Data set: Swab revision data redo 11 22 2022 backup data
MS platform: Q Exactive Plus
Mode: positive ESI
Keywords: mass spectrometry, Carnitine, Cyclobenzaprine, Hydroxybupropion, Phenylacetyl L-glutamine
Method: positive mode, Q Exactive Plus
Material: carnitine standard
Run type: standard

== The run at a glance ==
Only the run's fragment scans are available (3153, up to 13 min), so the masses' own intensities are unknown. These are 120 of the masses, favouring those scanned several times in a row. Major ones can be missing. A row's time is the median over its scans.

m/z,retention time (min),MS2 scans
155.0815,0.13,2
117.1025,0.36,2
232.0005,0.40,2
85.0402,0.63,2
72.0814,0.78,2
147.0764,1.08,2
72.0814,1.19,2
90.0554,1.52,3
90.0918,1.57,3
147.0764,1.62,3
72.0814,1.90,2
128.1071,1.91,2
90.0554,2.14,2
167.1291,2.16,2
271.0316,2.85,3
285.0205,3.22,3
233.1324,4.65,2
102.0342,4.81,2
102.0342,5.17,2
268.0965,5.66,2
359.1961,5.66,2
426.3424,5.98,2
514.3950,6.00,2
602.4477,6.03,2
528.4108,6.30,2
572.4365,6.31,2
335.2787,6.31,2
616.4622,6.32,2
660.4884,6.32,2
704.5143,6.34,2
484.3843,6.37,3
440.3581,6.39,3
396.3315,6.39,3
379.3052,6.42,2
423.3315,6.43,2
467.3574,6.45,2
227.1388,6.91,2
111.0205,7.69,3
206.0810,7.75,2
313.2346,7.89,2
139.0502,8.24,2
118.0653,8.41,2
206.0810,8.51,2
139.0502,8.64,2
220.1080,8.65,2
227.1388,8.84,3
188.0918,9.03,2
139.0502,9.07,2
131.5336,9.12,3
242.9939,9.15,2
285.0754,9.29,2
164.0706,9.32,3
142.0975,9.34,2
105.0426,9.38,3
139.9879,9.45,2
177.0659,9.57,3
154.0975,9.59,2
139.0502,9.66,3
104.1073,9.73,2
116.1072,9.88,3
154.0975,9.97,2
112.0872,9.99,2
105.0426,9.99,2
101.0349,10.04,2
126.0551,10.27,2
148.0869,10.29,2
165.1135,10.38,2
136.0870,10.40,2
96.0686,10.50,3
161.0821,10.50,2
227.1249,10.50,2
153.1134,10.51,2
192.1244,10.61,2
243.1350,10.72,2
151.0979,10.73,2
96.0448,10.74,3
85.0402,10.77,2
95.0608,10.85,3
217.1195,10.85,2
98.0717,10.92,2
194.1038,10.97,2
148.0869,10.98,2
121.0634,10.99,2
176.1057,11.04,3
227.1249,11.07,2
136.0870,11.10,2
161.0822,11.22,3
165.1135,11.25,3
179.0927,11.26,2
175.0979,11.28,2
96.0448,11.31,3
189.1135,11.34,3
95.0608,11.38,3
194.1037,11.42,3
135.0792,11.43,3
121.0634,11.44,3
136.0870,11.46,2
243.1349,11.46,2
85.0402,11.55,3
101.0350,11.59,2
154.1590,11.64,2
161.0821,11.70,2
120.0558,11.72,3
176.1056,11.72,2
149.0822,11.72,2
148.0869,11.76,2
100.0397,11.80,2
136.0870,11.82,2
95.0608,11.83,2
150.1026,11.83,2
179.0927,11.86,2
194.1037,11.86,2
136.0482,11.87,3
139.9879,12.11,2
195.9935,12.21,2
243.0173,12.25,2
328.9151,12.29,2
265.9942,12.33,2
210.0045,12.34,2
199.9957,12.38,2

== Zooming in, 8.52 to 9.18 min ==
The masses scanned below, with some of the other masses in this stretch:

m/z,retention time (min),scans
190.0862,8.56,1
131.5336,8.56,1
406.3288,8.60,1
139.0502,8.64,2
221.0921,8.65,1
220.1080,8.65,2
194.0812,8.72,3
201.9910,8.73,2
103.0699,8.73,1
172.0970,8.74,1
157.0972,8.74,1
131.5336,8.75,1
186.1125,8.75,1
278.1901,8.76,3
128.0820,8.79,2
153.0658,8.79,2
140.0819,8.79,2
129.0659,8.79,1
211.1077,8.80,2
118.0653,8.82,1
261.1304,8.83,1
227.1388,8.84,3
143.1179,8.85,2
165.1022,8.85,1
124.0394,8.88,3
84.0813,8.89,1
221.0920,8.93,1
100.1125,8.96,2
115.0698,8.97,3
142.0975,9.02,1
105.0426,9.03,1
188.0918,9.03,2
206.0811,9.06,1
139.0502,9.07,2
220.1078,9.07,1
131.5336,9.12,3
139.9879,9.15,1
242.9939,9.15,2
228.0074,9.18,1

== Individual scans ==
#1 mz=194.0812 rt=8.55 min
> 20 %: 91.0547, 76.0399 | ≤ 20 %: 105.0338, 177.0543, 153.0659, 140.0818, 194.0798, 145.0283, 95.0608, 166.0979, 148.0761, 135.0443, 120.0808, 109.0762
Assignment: Tentatively Phenylacetylglycine, O=C(O)CNC(=O)Cc1ccccc1 or a related isomer (C10H11NO3, [M+H]+).
Annotated peaks:
76.0399: C2H6NO2+ (C8H6O lost)
91.0547: C7H7+ (C3H5NO3 lost)
105.0338: C7H5O+ (C3H7NO2 lost)
177.0543: C10H9O3+ (NH3 lost)
194.0798: C10H12NO3+ precursor
Structure candidates for C10H11NO3 [M+H]+, most likely first:
Phenylacetylglycine, O=C(O)CNC(=O)Cc1ccccc1: 36%
not listed: 64%

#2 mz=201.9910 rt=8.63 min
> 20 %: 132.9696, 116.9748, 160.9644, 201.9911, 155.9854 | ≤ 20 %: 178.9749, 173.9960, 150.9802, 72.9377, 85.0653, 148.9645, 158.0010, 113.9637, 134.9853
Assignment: Likely inorganic or metal-containing ion.

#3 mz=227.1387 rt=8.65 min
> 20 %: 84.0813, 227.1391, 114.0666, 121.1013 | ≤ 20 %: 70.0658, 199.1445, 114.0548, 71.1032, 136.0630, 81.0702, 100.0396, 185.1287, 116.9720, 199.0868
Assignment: Best ion formula, uncertain: C11H19N2O3+. Likely class: Carboxylic acids and derivatives.
Annotated peaks:
70.0658: C4H8N+ (C7H11NO3 lost)
81.0702: C6H9+ (C5H10N2O3 lost)
84.0813: C5H10N+ (C6H9NO3 lost)
100.0396: C4H6NO2+ (C7H13NO lost)
114.0548: C5H8NO2+ (C6H11NO lost)
121.1013: C9H13+ (C2H6N2O3 lost)
136.0630: C7H8N2O+•
185.1287: C9H17N2O2+ (C2H2O lost)
199.1445: C10H19N2O2+ (CO lost)
227.1391: C11H19N2O3+ precursor

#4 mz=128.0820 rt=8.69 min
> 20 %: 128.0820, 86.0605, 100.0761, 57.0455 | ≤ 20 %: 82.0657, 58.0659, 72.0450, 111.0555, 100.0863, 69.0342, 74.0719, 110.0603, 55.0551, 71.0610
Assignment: Ion formula C5H10N3O+; adduct and structure open.
Annotated peaks:
55.0551: C4H7+ (CH3N3O lost)
57.0455: C2H5N2+ (C3H5NO lost)
58.0659: C3H8N+ (C2H2N2O lost)
69.0342: C4H5O+ (CH5N3 lost)
71.0610: C3H7N2+ (C2H3NO lost)
72.0450: C3H6NO+ (C2H4N2 lost)
86.0605: C4H8NO+ (CH2N2 lost)
100.0863: C4H10N3+ (CO lost)
111.0555: C5H7N2O+ (NH3 lost)
128.0820: C5H10N3O+ precursor

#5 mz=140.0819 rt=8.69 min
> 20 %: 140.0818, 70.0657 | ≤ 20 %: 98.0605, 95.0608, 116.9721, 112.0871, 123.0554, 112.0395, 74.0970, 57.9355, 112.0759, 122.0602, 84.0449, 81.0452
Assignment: Ion formula C6H10N3O+; adduct and structure open.
Annotated peaks:
70.0657: C4H8N+ (C2H2N2O lost)
81.0452: C4H5N2+ (C2H5NO lost)
84.0449: C4H6NO+ (C2H4N2 lost)
95.0608: C5H7N2+ (CH3NO lost)
98.0605: C5H8NO+ (CH2N2 lost)
112.0871: C5H10N3+ (CO lost)
123.0554: C6H7N2O+ (NH3 lost)
140.0818: C6H10N3O+ precursor

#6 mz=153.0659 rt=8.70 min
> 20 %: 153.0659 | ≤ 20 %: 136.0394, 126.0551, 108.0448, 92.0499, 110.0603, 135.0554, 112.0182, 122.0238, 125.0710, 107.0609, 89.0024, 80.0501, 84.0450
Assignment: C7H9N2O2+; most likely C7H8N2O2 as [M+H]+. No structure assigned.
Annotated peaks:
80.0501: C5H6N+ (C2H3NO2 lost)
84.0450: C4H6NO+ (C3H3NO lost)
92.0499: C6H6N+ (CH3NO2 lost)
107.0609: C6H7N2+ (CH2O2 lost)
108.0448: C6H6NO+ (CH3NO lost)
110.0603: C6H8NO+ (HNCO lost)
122.0238: C6H4NO2+ (CH5N lost)
125.0710: C6H9N2O+ (CO lost)
126.0551: C6H8NO2+ (HCN lost)
135.0554: C7H7N2O+ (H2O lost)
136.0394: C7H6NO2+ (NH3 lost)
153.0659: C7H9N2O2+ precursor

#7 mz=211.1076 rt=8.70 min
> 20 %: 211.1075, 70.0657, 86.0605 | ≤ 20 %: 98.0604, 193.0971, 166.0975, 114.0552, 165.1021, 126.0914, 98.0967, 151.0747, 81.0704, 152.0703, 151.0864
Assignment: C10H15N2O3+; most likely C10H14N2O3 as [M+H]+. No structure assigned. Likely class: Carboxylic acids and derivatives.
Annotated peaks:
70.0657: C4H8N+ (C6H7NO3 lost)
81.0704: C6H9+ (C4H6N2O3 lost)
86.0605: C4H8NO+ (C6H7NO2 lost)
98.0604: C5H8NO+ (C5H7NO2 lost)
98.0967: C6H12N+ (C4H3NO3 lost)
114.0552: C5H8NO2+ (C5H7NO lost)
126.0914: C7H12NO+ (C3H3NO2 lost)
151.0747: C9H11O2+ (CH4N2O lost)
151.0864: C8H11N2O+ (C2H4O2 lost)
152.0703: C8H10NO2+ (C2H5NO lost)
165.1021: C9H13N2O+ (CH2O2 lost)
193.0971: C10H13N2O2+ (H2O lost)
211.1075: C10H15N2O3+ precursor
Structure candidates for C10H14N2O3 [M+H]+, most likely first:
Cyclic-Pro-hyp, O=C1C2CC(O)CN2C(=O)C2CCCN12: 27%
Pelopurin A, O=C1C2CCCN2C(=O)C2(O)CCCN12: 13%
not listed: 60%

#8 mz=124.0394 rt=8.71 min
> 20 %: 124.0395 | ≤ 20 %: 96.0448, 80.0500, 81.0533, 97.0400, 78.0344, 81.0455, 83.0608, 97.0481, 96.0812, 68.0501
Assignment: Likely nicotinic acid, O=C(O)c1cccnc1 (C6H5NO2, [M+H]+). Likely class: Pyridines and derivatives.
Annotated peaks:
78.0344: C5H4N+ (CH2O2 lost)
80.0500: C5H6N+ (CO2 lost)
96.0448: C5H6NO+ (CO lost)
124.0395: C6H6NO2+ precursor
Structure candidates for C6H5NO2 [M+H]+, most likely first:
nicotinic acid, O=C(O)c1cccnc1: 87%
not listed: 13%

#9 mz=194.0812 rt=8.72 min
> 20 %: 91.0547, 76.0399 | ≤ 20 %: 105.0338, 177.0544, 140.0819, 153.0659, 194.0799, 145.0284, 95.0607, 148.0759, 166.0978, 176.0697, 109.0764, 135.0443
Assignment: Tentatively Phenylacetylglycine, O=C(O)CNC(=O)Cc1ccccc1 or a related isomer (C10H11NO3, [M+H]+).
Annotated peaks:
76.0399: C2H6NO2+ (C8H6O lost)
91.0547: C7H7+ (C3H5NO3 lost)
105.0338: C7H5O+ (C3H7NO2 lost)
145.0284: C9H5O2+
177.0544: C10H9O3+ (NH3 lost)
194.0799: C10H12NO3+ precursor
Structure candidates for C10H11NO3 [M+H]+, most likely first:
Phenylacetylglycine, O=C(O)CNC(=O)Cc1ccccc1: 36%
not listed: 64%

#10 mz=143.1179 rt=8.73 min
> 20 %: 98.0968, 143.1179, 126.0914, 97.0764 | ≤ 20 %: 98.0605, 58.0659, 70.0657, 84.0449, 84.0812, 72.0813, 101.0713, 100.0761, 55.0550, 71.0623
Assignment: C7H15N2O+; most likely C7H14N2O as [M+H]+. No structure assigned.
Annotated peaks:
58.0659: C3H8N+ (C4H7NO lost)
70.0657: C4H8N+ (C3H7NO lost)
84.0449: C4H6NO+ (C3H9N lost)
97.0764: C5H9N2+ (C2H6O lost)
98.0605: C5H8NO+ (C2H7N lost)
98.0968: C6H12N+ (CH3NO lost)
126.0914: C7H12NO+ (NH3 lost)
143.1179: C7H15N2O+ precursor

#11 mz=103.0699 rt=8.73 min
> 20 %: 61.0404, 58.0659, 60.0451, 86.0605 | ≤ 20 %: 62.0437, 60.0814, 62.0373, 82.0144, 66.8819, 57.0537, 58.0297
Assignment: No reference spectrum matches. No confident formula.

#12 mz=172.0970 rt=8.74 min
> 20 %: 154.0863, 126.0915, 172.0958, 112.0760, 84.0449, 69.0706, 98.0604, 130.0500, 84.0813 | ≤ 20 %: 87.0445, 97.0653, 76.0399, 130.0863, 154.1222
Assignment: C8H14NO3+; most likely C8H13NO3 as [M+H]+. No structure assigned.
Annotated peaks:
69.0706: C5H9+ (C3H5NO3 lost)
76.0399: C2H6NO2+ (C6H8O lost)
84.0449: C4H6NO+ (C4H8O2 lost)
84.0813: C5H10N+ (C3H4O3 lost)
87.0445: C4H7O2+ (C4H7NO lost)
97.0653: C6H9O+ (C2H5NO2 lost)
98.0604: C5H8NO+ (C3H6O2 lost)
112.0760: C6H10NO+ (C2H4O2 lost)
126.0915: C7H12NO+ (CH2O2 lost)
130.0500: C5H8NO3+ (C3H6 lost)
130.0863: C6H12NO2+ (C2H2O lost)
154.0863: C8H12NO2+ (H2O lost)
172.0958: C8H14NO3+ precursor

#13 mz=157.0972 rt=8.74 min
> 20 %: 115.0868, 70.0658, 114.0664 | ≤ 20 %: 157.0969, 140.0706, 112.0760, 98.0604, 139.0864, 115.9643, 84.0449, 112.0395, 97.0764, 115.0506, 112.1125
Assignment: Ion formula C7H13N2O2+; adduct and structure open.
Annotated peaks:
70.0658: C4H8N+ (C3H5NO2 lost)
98.0604: C5H8NO+ (C2H5NO lost)
112.0760: C6H10NO+ (CH3NO lost)
115.0868: C5H11N2O+ (C2H2O lost)
139.0864: C7H11N2O+ (H2O lost)
140.0706: C7H10NO2+ (NH3 lost)
157.0969: C7H13N2O2+ precursor

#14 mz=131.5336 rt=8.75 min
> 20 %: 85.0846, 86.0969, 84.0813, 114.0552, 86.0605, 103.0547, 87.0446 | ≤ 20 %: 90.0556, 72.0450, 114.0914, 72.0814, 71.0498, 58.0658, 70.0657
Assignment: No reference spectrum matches. No confident formula.

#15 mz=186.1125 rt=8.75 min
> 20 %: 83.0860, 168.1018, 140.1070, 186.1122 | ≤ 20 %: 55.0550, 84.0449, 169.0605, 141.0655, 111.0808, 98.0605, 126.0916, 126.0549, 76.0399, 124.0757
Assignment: Ion formula C9H16NO3+; adduct and structure open. Likely class: Carboxylic acids and derivatives.
Annotated peaks:
55.0550: C4H7+ (C5H9NO3 lost)
76.0399: C2H6NO2+ (C7H10O lost)
83.0860: C6H11+ (C3H5NO3 lost)
84.0449: C4H6NO+ (C5H10O2 lost)
98.0605: C5H8NO+ (C4H8O2 lost)
111.0808: C7H11O+ (C2H5NO2 lost)
124.0757: C7H10NO+ (C2H6O2 lost)
126.0549: C6H8NO2+ (C3H8O lost)
126.0916: C7H12NO+ (C2H4O2 lost)
140.1070: C8H14NO+ (CH2O2 lost)
168.1018: C9H14NO2+ (H2O lost)
186.1122: C9H16NO3+ precursor

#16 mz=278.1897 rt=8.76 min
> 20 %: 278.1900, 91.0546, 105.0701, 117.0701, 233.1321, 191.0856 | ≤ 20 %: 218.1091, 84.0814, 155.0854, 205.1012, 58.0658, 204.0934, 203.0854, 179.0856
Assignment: Level 2: Amitriptyline | C20H23N | [M+H]+ | CN(C)CCC=C1c2ccccc2CCc2ccccc21. Compound class: Benzenoids > Dibenzocycloheptenes.
Annotated peaks:
58.0658: C3H8N+ dimethyliminium
84.0814: C5H10N+ (C15H14 lost)
91.0546: C7H7+ benzyl/tropylium
105.0701: C8H9+ (C12H15N lost)
117.0701: C9H9+ (C11H15N lost)
155.0854: C12H11+ (C8H13N lost)
179.0856: C14H11+ (C6H13N lost)
191.0856: C15H11+ (C5H13N lost)
204.0934: C16H12+•
205.1012: C16H13+ (C4H11N lost)
218.1091: C17H14+•
233.1321: C18H17+ (C2H7N lost)
278.1900: C20H24N+ precursor

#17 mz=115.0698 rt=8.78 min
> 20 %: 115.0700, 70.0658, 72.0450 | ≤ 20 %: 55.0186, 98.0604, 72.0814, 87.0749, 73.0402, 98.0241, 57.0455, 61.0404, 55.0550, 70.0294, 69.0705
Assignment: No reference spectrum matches. No confident formula. Precursor loses CO to 87.0749.

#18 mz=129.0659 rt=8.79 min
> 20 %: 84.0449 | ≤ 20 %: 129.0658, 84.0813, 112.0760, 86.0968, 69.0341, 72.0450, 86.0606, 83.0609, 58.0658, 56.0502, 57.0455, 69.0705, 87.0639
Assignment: Ion formula C5H9N2O2+; adduct and structure open. Likely class: Carboxylic acids and derivatives.
Annotated peaks:
69.0341: C4H5O+ (CH4N2O lost)
72.0450: C3H6NO+ (C2H3NO lost)
83.0609: C4H7N2+ (CH2O2 lost)
84.0449: C4H6NO+ (CH3NO lost)
86.0606: C4H8NO+ (HNCO lost)
129.0658: C5H9N2O2+ precursor

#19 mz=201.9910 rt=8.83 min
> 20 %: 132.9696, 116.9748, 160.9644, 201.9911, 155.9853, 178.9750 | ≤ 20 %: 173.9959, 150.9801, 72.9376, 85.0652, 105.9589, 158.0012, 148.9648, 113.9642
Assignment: Likely inorganic or metal-containing ion.

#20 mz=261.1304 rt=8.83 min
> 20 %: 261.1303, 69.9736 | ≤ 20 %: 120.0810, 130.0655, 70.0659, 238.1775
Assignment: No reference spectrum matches. No confident formula. By mass alone: 120.0810 C8H10N+. Commonly read as 120.0810 (phenylalanine immonium), though other structures fit.

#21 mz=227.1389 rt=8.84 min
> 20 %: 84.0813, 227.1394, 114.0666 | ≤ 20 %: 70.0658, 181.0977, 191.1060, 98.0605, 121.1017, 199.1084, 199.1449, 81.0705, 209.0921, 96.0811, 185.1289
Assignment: Best ion formula, uncertain: C11H19N2O3+. Likely class: Carboxylic acids and derivatives.
Annotated peaks:
70.0658: C4H8N+ (C7H11NO3 lost)
81.0705: C6H9+ (C5H10N2O3 lost)
84.0813: C5H10N+ (C6H9NO3 lost)
96.0811: C6H10N+ (C5H9NO3 lost)
98.0605: C5H8NO+ (C6H11NO2 lost)
121.1017: C9H13+ (C2H6N2O3 lost)
181.0977: C9H13N2O2+ (C2H6O lost)
185.1289: C9H17N2O2+ (C2H2O lost)
199.1084: C9H15N2O3+ (C2H4 lost)
199.1449: C10H19N2O2+ (CO lost)
227.1394: C11H19N2O3+ precursor

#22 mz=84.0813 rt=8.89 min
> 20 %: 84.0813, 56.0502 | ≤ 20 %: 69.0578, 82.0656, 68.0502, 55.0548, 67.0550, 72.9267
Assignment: C5H10N+; most likely C5H9N as [M+H]+. No structure assigned.
Annotated peaks:
55.0548: C4H7+ (CH3N lost)
56.0502: C3H6N+ (C2H4 lost)
68.0502: C4H6N+ (CH4 lost)
84.0813: C5H10N+ precursor
Structure candidates for C5H9N [M+H]+, most likely first:
Pentanenitrile, CCCCC#N: 13%
N-ethylcyclopropen-1-amine, CCNC1=CC1: 4%
not listed: 83%

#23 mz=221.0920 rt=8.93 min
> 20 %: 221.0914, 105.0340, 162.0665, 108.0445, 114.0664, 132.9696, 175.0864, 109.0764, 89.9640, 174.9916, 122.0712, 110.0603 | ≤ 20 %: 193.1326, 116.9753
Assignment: Best ion formula, uncertain: C11H13N2O3+.
Annotated peaks:
105.0340: C7H5O+ (C4H8N2O2 lost)
108.0445: C6H6NO+ (C5H7NO2 lost)
109.0764: C6H9N2+ (C5H4O3 lost)
110.0603: C6H8NO+ (C5H5NO2 lost)
175.0864: C10H11N2O+ (CH2O2 lost)
221.0914: C11H13N2O3+ precursor

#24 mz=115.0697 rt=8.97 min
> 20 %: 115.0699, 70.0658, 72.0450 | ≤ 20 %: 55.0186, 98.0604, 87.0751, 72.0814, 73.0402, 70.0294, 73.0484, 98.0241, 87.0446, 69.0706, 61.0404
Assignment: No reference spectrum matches. No confident formula. Precursor loses CO to 87.0751.

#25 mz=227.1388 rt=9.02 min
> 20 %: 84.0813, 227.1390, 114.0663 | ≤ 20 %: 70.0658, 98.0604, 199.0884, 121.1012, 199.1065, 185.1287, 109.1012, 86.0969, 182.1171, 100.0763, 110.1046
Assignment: Ion formula C11H19N2O3+; adduct and structure open. Likely class: Carboxylic acids and derivatives.
Annotated peaks:
70.0658: C4H8N+ (C7H11NO3 lost)
84.0813: C5H10N+ (C6H9NO3 lost)
86.0969: C5H12N+ (C6H7NO3 lost)
98.0604: C5H8NO+ (C6H11NO2 lost)
100.0763: C5H10NO+ (C6H9NO2 lost)
109.1012: C8H13+ (C3H6N2O3 lost)
121.1012: C9H13+ (C2H6N2O3 lost)
182.1171: C10H16NO2+ (CH3NO lost)
185.1287: C9H17N2O2+ (C2H2O lost)
227.1390: C11H19N2O3+ precursor

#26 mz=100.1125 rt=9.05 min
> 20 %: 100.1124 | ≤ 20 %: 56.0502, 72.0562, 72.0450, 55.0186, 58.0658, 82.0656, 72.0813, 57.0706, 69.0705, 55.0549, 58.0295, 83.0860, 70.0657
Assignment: Best ion formula, uncertain: C6H14N+.

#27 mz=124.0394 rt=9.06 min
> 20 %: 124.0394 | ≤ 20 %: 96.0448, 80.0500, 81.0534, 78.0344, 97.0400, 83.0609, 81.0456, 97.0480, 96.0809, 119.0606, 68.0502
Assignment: Likely nicotinic acid, O=C(O)c1cccnc1 (C6H5NO2, [M+H]+). Likely class: Pyridines and derivatives.
Annotated peaks:
78.0344: C5H4N+ (CH2O2 lost)
80.0500: C5H6N+ (CO2 lost)
96.0448: C5H6NO+ (CO lost)
124.0394: C6H6NO2+ precursor
Structure candidates for C6H5NO2 [M+H]+, most likely first:
nicotinic acid, O=C(O)c1cccnc1: 87%
not listed: 13%

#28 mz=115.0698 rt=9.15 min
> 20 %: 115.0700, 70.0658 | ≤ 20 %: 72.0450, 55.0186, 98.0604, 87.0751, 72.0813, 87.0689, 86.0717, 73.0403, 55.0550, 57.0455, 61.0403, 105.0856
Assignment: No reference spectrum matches. No confident formula. Precursor loses CO to 87.0751.

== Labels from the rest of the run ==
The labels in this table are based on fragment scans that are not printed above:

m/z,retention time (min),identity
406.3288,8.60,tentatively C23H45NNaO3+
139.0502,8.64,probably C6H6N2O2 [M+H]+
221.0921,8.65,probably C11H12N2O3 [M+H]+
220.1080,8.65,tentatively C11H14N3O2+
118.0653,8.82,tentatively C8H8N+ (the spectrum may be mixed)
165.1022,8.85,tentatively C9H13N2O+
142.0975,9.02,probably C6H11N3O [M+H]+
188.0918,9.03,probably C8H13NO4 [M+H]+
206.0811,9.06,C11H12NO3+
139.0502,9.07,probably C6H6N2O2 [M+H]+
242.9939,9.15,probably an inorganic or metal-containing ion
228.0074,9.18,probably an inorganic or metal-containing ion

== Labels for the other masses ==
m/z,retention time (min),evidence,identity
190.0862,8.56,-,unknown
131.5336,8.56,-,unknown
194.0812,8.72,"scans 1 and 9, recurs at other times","tentatively Phenylacetylglycine or an isomer, C10H11NO3 [M+H]+ (perhaps background, or a peak's tail)"
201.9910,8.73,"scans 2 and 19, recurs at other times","probably an inorganic or metal-containing ion (perhaps background, or a peak's tail)"
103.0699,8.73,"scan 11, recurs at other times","unknown (perhaps background, or a peak's tail)"
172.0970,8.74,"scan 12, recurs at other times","probably C8H13NO3 [M+H]+ (perhaps background, or a peak's tail)"
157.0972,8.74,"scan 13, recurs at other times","C7H13N2O2+ (perhaps background, or a peak's tail)"
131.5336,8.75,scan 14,unknown
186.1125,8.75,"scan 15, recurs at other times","C9H16NO3+ (perhaps background, or a peak's tail)"
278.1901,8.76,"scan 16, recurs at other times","putatively Amitriptyline, C20H23N [M+H]+ (perhaps background, or a peak's tail)"
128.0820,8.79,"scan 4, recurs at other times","C5H10N3O+ (perhaps background, or a peak's tail)"
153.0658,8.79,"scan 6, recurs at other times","probably C7H8N2O2 [M+H]+ (perhaps background, or a peak's tail)"
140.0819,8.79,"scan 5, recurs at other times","C6H10N3O+ (perhaps background, or a peak's tail)"
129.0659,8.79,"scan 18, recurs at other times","C5H9N2O2+ (perhaps background, or a peak's tail)"
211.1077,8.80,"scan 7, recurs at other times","probably C10H14N2O3 [M+H]+ (perhaps background, or a peak's tail)"
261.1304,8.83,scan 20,unknown
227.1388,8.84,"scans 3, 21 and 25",tentatively C11H19N2O3+
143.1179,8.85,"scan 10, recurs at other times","probably C7H14N2O [M+H]+ (perhaps background, or a peak's tail)"
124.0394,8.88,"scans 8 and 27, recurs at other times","likely nicotinic acid, C6H5NO2 [M+H]+ (perhaps background, or a peak's tail)"
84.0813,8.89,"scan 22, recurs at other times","probably C5H9N [M+H]+ (perhaps background, or a peak's tail)"
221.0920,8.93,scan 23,tentatively C11H13N2O3+
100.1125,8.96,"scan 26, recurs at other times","tentatively C6H14N+ (perhaps background, or a peak's tail)"
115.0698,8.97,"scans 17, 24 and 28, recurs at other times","unknown (perhaps background, or a peak's tail)"
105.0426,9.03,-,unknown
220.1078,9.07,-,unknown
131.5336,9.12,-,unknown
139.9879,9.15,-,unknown